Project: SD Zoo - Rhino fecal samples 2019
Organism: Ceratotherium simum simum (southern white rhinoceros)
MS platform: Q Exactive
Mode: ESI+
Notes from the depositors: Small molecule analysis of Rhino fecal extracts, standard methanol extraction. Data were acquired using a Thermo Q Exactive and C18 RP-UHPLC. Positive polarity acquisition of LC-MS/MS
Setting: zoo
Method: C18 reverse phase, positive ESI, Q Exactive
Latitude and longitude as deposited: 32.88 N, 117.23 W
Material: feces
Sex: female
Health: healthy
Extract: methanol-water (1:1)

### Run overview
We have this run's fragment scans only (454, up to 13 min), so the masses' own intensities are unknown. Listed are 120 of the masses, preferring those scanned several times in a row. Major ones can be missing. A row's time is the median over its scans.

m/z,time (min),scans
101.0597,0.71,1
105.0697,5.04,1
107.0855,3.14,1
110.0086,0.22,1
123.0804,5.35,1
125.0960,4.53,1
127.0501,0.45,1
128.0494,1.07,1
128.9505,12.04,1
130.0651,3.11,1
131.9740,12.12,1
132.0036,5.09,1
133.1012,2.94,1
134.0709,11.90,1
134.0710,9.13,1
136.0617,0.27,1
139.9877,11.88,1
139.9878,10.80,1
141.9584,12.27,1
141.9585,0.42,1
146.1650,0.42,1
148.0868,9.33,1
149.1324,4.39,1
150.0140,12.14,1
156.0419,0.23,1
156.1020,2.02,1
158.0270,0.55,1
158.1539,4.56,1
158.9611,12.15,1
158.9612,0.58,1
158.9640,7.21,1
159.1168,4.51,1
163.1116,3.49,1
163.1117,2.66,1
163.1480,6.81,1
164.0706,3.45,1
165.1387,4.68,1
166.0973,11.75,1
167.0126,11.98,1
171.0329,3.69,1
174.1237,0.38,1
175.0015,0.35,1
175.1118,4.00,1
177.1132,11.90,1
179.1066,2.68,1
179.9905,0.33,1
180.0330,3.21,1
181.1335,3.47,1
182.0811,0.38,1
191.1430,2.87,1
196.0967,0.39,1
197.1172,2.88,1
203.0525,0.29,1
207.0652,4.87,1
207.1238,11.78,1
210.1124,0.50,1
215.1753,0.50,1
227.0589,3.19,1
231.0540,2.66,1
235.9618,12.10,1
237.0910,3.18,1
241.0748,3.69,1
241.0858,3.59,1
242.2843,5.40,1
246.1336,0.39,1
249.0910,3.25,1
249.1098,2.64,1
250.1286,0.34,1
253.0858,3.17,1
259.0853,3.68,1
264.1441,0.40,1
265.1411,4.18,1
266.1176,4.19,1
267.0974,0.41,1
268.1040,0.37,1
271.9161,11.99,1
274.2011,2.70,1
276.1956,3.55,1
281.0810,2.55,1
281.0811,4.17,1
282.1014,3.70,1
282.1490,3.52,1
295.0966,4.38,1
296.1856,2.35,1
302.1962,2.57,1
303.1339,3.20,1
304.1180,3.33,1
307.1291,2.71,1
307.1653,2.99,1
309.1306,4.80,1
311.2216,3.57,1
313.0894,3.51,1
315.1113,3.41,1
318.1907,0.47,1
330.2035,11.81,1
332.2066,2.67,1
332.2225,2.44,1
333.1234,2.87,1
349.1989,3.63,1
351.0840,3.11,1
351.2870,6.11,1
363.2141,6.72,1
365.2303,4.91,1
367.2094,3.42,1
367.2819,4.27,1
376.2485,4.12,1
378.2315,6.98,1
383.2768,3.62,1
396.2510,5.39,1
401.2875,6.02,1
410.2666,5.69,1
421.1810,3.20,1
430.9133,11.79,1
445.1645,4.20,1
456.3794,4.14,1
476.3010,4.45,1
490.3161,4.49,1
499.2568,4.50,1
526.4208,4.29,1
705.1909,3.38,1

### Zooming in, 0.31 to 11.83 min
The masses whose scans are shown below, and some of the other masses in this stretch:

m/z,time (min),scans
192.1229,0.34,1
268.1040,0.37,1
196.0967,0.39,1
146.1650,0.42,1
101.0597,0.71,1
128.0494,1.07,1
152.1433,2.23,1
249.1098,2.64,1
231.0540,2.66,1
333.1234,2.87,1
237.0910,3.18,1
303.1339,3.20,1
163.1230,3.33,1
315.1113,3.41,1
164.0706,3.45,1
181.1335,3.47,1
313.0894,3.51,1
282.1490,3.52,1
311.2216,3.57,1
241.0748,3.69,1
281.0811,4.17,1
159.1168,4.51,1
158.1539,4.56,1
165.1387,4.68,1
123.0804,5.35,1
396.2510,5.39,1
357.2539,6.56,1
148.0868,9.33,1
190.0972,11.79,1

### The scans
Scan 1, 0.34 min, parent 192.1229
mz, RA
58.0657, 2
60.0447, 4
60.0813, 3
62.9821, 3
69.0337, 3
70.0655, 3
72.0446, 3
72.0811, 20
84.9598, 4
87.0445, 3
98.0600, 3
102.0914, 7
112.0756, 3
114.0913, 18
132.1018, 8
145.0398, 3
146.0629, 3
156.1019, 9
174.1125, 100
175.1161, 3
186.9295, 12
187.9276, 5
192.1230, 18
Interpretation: Likely formula C8H17NO4 ([M+H]+, ion C8H18NO4+). Likely class: Organooxygen compounds.
Candidates for C8H17NO4 [M+H]+, with the chance of each: CCCN1CC(O)C(O)C(O)C1O (in silico): 0.07; CCCNCC(O)C(O)C(O)C=O (in silico): 0.03; CCCNCC1OC(O)C(O)C1O (in silico): 0.03; CCCNC(C=O)C(O)C(O)CO (in silico): 0.03; other: 0.84
Annotated peaks: 72.0811 C4H10N+; 102.0914 C5H12NO+; 114.0913 C6H12NO+; 132.1018 C6H14NO2+; 156.1019 C8H14NO2+; 174.1125 C8H16NO3+; 192.1230 C8H18NO4+ (precursor)

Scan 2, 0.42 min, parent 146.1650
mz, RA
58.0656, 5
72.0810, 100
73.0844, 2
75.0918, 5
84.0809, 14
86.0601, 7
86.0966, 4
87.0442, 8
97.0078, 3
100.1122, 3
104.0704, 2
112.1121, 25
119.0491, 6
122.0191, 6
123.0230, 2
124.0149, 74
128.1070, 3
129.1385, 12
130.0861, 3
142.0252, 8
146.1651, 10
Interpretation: spermidine, NCCCCNCCCN; C7H19N3, [M+H]+. No standard was run.

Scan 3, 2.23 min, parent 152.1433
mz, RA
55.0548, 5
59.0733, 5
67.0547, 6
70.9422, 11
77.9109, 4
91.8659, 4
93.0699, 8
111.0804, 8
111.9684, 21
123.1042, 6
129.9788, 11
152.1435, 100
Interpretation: Ion formula probably C10H18N+.

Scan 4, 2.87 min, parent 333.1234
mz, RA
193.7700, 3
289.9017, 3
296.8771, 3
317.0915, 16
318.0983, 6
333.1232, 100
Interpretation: Composition C20H17N2O3+; not identified further.
Candidates for C20H16N2O3 [M+H]+, with the chance of each: 2-[6-(3,4-dimethoxyphenyl)-2-pyridinyl]-1,3-benzoxazole, COc1ccc(-c2cccc(-c3nc4ccccc4o3)n2)cc1OC: 0.12; 2-[2-(3,4-dimethoxyphenyl)-3-pyridinyl]-1,3-benzoxazole, COc1ccc(-c2ncccc2-c2nc3ccccc3o2)cc1OC: 0.08; CN(C)c1ccc2cc(-c3ccc(N4C(=O)C=CC4=O)cc3)oc2c1: 0.06; COc1ccc(-n2cc3c(=O)nccc-3c3ccccc32)cc1OC: 0.06; other: 0.68
Annotated peaks: 317.0915 C19H13N2O3+; 333.1232 C20H17N2O3+ (precursor)

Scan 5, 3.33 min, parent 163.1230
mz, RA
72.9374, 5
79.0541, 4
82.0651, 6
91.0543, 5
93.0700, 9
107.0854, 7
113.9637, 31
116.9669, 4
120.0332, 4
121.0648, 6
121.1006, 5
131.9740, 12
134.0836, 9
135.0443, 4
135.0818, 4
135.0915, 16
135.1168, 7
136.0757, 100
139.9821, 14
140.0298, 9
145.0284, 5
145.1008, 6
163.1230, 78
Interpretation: Composition C10H15N2+; not identified further. Another ion of the same compound would help confirm this. Much of the strong signal is not assigned to this ion.

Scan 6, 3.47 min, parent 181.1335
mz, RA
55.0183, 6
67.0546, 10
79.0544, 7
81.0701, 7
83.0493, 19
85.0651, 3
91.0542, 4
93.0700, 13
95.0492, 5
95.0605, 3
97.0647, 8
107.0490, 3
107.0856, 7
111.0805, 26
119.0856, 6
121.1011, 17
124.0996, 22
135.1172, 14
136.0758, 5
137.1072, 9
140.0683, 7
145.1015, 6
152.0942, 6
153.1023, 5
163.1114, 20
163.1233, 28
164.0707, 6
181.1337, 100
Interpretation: Composition C10H17N2O+; not identified further.
Annotated peaks: 55.0183 C3H3O+; 67.0546 C5H7+; 79.0544 C6H7+; 81.0701 C6H9+; 83.0493 C5H7O+; 85.0651 C5H9O+; 91.0542 C7H7+; 93.0700 C7H9+; 95.0492 C6H7O+; 95.0605 C5H7N2+; 97.0647 C6H9O+; 107.0490 C7H7O+; 107.0856 C8H11+; 111.0805 C7H11O+; 119.0856 C9H11+; 121.1011 C9H13+; 136.0758 C8H10NO+; 137.1072 C8H13N2+; 152.0942 C8H12N2O+•; 153.1023 C8H13N2O+; 163.1233 C10H15N2+; 181.1337 C10H17N2O+ (precursor)

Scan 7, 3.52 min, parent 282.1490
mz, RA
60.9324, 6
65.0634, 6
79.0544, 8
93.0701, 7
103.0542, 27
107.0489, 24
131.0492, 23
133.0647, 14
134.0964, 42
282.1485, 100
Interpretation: C18H20NO2+ fits the precursor's mass; [M+H]+ of C18H19NO2. Structure not assigned.
Annotated peaks: 79.0544 C6H7+; 93.0701 C7H9+; 103.0542 C8H7+; 107.0489 C7H7O+; 131.0492 C9H7O+; 133.0647 C9H9O+; 134.0964 C9H12N+; 282.1485 C18H20NO2+ (precursor)

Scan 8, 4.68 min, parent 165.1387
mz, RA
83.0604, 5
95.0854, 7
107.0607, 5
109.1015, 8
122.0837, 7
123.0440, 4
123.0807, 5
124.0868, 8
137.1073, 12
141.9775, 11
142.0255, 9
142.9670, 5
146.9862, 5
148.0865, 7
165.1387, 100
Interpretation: Ion formula probably C10H17N2+.

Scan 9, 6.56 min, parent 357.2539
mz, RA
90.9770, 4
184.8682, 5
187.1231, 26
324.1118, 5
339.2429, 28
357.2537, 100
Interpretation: Ion formula probably C22H33N2O2+.
Annotated peaks: 187.1231 C12H15N2+; 339.2429 C22H31N2O+; 357.2537 C22H33N2O2+ (precursor)

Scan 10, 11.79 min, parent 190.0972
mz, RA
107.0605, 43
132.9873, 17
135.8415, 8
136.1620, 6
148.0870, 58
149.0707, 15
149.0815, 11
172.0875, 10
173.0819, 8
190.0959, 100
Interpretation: Precursor loses H2O to 172.0875, C2H2O to 148.0870. Tentative formulas, best first: C10H12N3O+, score 0.87. If right, neutral C10H11N3O, [M+H]+. Assuming C10H12N3O+: fragments: 172.0875 C10H10N3+, 149.0707 C8H9N2O+, 148.0870 C8H10N3+, 107.0605 C6H7N2+. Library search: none.

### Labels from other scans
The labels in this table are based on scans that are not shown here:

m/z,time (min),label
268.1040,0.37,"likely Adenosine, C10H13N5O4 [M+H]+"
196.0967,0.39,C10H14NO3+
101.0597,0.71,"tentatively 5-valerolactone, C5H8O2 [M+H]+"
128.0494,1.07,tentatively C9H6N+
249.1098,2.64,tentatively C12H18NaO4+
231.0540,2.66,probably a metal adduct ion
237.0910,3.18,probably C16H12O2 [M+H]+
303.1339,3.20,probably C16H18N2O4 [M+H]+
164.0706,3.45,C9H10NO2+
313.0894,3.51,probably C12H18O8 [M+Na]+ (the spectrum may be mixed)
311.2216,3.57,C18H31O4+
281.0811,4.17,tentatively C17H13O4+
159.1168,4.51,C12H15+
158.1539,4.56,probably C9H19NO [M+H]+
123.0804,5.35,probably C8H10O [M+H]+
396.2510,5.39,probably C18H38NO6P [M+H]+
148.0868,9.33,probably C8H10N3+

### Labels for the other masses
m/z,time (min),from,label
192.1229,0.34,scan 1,probably C8H17NO4 [M+H]+
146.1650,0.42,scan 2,"likely spermidine, C7H19N3 [M+H]+"
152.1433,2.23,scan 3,tentatively C10H18N+
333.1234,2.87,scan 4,C20H17N2O3+
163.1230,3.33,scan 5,probably C10H15N2+ (the spectrum may be mixed)
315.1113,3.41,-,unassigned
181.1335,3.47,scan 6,C10H17N2O+
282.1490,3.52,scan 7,probably C18H19NO2 [M+H]+
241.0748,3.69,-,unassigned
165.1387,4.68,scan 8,tentatively C10H17N2+
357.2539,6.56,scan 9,tentatively C22H33N2O2+
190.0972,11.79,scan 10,unassigned